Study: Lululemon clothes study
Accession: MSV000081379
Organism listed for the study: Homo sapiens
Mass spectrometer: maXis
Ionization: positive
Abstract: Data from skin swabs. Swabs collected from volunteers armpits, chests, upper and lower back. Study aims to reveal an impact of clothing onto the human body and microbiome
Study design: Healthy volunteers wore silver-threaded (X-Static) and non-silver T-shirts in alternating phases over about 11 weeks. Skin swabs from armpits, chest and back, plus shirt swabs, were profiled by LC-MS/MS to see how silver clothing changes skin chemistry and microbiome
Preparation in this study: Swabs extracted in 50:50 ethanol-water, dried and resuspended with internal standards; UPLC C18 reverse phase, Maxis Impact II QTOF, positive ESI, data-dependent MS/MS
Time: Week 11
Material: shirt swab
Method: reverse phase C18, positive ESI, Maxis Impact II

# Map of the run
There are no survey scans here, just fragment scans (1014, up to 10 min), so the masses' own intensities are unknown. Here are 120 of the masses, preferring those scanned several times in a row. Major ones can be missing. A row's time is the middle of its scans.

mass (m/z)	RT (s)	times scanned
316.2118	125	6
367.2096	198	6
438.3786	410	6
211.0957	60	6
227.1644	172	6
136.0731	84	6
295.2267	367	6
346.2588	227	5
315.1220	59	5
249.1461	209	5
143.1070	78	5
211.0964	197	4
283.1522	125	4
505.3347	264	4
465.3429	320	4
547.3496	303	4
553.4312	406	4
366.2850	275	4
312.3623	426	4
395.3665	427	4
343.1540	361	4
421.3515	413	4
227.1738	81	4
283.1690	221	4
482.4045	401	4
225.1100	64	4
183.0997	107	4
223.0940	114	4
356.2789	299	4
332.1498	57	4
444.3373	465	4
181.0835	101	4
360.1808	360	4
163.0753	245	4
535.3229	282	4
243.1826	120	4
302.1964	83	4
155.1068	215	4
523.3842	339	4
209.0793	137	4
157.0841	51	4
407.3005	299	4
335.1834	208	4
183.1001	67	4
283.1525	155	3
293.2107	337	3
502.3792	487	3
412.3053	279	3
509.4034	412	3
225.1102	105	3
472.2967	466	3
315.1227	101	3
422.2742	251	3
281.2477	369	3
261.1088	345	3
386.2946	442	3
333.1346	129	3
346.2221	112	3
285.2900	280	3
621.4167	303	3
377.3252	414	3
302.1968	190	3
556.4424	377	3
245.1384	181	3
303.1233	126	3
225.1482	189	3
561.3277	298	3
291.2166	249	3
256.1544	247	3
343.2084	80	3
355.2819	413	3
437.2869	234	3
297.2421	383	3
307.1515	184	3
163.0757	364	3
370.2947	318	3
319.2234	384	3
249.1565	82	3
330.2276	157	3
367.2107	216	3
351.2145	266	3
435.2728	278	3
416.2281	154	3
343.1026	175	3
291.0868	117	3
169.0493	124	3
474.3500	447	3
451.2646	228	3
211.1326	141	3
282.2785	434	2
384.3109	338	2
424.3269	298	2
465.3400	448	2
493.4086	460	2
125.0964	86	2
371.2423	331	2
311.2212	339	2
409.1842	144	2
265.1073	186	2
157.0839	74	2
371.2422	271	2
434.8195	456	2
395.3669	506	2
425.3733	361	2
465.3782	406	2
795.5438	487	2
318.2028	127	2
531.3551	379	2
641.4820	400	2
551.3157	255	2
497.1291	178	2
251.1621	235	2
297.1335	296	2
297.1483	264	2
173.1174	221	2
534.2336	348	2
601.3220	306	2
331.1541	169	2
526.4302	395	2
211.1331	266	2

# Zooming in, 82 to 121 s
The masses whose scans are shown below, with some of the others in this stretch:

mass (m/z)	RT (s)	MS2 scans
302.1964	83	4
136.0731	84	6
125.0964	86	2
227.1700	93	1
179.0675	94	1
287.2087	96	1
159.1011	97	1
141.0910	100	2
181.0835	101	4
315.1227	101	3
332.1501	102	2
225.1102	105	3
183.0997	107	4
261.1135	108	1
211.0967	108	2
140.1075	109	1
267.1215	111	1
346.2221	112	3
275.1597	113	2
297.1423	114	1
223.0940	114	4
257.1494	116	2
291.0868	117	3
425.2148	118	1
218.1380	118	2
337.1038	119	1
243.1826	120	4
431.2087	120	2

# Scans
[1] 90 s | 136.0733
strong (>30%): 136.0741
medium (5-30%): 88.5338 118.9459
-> Tentative composition C6H11NNaO+. This scan alone may not settle the call.

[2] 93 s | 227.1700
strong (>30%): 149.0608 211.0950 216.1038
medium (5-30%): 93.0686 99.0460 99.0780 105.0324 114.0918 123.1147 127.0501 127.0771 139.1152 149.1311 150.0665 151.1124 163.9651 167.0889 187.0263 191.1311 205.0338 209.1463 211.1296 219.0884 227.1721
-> No confident formula. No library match.

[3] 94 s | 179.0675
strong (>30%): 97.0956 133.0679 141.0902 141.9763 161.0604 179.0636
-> Tentative composition C8H12NaO3+. Another ion of the same compound would help confirm this. Some main peaks are unassigned, so the spectrum may be mixed.

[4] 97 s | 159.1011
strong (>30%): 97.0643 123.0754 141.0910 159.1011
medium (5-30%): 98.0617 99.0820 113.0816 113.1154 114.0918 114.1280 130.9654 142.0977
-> Ion C8H15O3+, likely [M+H]+ of C8H14O3; structure open. This scan alone may not settle the call.
Assigned peaks:
m/z 97.0643 C6H9O+ (loss of C2H6O2)
m/z 99.0820 C6H11O+ (loss of C2H4O2)
m/z 141.0910 C8H13O2+ (loss of H2O)
m/z 159.1011 C8H15O3+ (precursor)

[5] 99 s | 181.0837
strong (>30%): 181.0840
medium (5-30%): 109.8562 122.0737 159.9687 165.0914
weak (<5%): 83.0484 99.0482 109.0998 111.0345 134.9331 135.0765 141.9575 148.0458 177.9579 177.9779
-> Comes out with scan 4, and the two masses fit one molecule, C8H14O3, as [M+H]+ there and [M+Na]+ here. From this scan alone: Reads as inorganic or metal-containing ion. This scan alone may not settle the call.

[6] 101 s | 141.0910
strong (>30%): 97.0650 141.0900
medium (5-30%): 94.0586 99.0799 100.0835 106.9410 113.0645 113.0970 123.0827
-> Ion C8H13O2+, likely [M+H]+ of C8H12O2; structure open.
Assigned peaks:
m/z 97.0650 C6H9O+ (loss of C2H4O)
m/z 99.0799 C6H11O+ (loss of C2H2O)
m/z 113.0970 C7H13O+ (loss of CO)
m/z 141.0900 C8H13O2+ (precursor)

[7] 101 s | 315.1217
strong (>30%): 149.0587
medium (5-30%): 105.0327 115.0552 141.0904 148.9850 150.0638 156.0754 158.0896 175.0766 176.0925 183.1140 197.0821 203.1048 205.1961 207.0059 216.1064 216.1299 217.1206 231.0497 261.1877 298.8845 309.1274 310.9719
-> [M+H]+ of C18H18O5; best candidate, uncertain: Diethylene glycol dibenzoate, O=C(OCCOCCOC(=O)c1ccccc1)c1ccccc1. Some main peaks are unassigned, so the spectrum may be mixed.

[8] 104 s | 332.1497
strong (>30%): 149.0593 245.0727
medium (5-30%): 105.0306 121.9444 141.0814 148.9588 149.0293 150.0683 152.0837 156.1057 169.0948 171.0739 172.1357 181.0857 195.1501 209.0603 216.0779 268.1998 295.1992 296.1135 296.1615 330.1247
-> Tentative composition C18H22NO5+. This scan alone may not settle the call. Some main peaks are unassigned, so the spectrum may be mixed.

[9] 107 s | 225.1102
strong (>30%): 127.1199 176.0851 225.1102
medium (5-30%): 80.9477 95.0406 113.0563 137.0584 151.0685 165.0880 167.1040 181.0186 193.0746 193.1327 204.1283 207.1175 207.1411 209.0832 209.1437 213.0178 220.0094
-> Tentative composition C12H17O4+. May be an in-source fragment. Some main peaks are unassigned, so the spectrum may be mixed.

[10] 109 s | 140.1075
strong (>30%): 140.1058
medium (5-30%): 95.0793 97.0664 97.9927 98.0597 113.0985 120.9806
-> Tentative composition C8H14NO+. This scan alone may not settle the call.

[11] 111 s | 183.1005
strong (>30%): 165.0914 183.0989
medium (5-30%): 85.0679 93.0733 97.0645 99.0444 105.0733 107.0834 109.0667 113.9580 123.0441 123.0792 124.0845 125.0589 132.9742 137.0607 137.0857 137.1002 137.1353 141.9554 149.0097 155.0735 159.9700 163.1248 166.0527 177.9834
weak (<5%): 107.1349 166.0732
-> Tentative composition C6H11N6O+.

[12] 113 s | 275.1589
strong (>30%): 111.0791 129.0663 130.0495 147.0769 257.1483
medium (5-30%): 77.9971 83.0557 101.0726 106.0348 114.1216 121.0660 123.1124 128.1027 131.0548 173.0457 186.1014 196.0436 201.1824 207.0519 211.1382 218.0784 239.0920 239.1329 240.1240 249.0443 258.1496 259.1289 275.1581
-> Tentative composition C12H23N2O5+. Another ion of the same compound would help confirm this.
Assigned peaks:
m/z 77.9971 C4NO+
m/z 101.0726 C4H9N2O+
m/z 111.0791 C7H11O+
m/z 121.0660 C8H9O+
m/z 129.0663 C5H9N2O2+
m/z 130.0495 C5H8NO3+
m/z 147.0769 C5H11N2O3+
m/z 173.0457 C7H9O5+
m/z 240.1240 C12H18NO4+ (loss of H2O + NH3)
m/z 257.1483 C12H21N2O4+ (loss of H2O)
m/z 259.1289 C11H19N2O5+ (loss of CH4)
m/z 275.1581 C12H23N2O5+ (precursor)

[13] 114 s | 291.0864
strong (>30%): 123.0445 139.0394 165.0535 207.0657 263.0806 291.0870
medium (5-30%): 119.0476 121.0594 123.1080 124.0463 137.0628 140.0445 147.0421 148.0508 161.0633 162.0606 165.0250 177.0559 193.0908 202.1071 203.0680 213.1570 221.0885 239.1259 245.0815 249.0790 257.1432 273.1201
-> Tentatively epicatechin, Oc1cc(O)c2c(c1)OC(c1ccc(O)c(O)c1)C(O)C2 or a related isomer (C15H14O6, [M+H]+). Some main peaks are unassigned, so the spectrum may be mixed.

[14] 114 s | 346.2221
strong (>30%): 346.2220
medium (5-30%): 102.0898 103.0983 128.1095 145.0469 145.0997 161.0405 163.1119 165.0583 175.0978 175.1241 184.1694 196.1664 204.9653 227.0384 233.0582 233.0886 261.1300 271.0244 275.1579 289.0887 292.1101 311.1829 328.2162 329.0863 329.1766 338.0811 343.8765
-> Precursor loses H2O + NH3 to 311.1829, C6H10O5 to 184.1694. Small ions: 103.0983 C3H11N4+. No confident formula. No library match.

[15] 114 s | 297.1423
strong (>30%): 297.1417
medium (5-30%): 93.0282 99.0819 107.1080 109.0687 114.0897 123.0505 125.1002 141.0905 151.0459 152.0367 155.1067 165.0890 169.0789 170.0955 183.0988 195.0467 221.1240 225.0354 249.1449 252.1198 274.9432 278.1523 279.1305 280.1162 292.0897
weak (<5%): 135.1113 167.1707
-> Tentative composition C12H22N2NaO5+. This scan alone may not settle the call.
Assigned peaks:
m/z 99.0819 C6H11O+
m/z 114.0897 C6H12NO+
m/z 135.1113 C5H15N2O2+
m/z 155.1067 C9H15O2+
m/z 221.1240 C10H18N2NaO2+ (loss of C2H4O3)
m/z 249.1449 C10H21N2O5+ (loss of C2HNa)
m/z 252.1198 C11H19NNaO4+ (loss of CH3NO)
m/z 279.1305 C12H20N2NaO4+ (loss of H2O)
m/z 280.1162 C12H19NNaO5+ (loss of NH3)
m/z 297.1417 C12H22N2NaO5+ (precursor)

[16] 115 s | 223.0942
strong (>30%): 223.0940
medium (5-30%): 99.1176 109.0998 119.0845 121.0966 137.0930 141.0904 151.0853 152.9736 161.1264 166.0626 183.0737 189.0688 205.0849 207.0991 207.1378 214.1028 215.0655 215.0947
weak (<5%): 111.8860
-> Composition C10H16NaO4+; not identified further. This scan alone may not settle the call.

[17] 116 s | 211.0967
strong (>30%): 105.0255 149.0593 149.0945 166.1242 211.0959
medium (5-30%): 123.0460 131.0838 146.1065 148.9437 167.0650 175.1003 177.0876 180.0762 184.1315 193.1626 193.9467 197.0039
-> Composition C11H15O4+; not identified further. This scan alone may not settle the call.

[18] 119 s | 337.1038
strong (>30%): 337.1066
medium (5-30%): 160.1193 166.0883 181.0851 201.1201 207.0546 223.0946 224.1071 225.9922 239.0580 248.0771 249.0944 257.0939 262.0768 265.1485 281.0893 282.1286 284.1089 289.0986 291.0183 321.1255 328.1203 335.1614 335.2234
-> Tentative composition C18H18NaO5+. Another ion of the same compound would help confirm this. Some main peaks are unassigned, so the spectrum may be mixed.

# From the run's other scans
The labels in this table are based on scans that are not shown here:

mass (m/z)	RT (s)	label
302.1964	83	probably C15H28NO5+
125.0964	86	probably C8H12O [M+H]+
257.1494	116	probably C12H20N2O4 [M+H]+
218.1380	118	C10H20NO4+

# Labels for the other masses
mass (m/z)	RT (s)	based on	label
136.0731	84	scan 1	tentatively C6H11NNaO+
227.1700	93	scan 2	not assigned
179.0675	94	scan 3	tentatively C8H12NaO3+ (the spectrum may be mixed)
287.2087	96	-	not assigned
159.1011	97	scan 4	probably C8H14O3 [M+H]+
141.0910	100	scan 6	probably C8H12O2 [M+H]+
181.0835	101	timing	probably [M+Na]+ of the molecule that gives 159.1011 (C8H14O3)
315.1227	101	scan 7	tentatively Diethylene glycol dibenzoate, C18H18O5 [M+H]+ (the spectrum may be mixed), usually a lab contaminant
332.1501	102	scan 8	tentatively C18H22NO5+ (the spectrum may be mixed)
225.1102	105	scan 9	tentatively C12H17O4+ (the spectrum may be mixed)
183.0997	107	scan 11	tentatively C6H11N6O+
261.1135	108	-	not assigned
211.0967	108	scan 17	probably C11H15O4+
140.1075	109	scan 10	tentatively C8H14NO+
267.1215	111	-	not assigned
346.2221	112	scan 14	not assigned
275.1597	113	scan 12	tentatively C12H23N2O5+
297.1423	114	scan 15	tentatively C12H22N2NaO5+
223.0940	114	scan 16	probably C10H16NaO4+
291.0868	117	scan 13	tentatively epicatechin or an isomer, C15H14O6 [M+H]+ (the spectrum may be mixed)
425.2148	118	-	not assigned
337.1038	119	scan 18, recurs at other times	tentatively C18H18NaO5+ (the spectrum may be mixed) (perhaps background, or a peak's tail)
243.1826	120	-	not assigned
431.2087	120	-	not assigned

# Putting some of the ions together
- At 97 s, 2 masses probably come from one molecule, C8H14O3: 159.1011 [M+H]+ and 181.0835 [M+Na]+.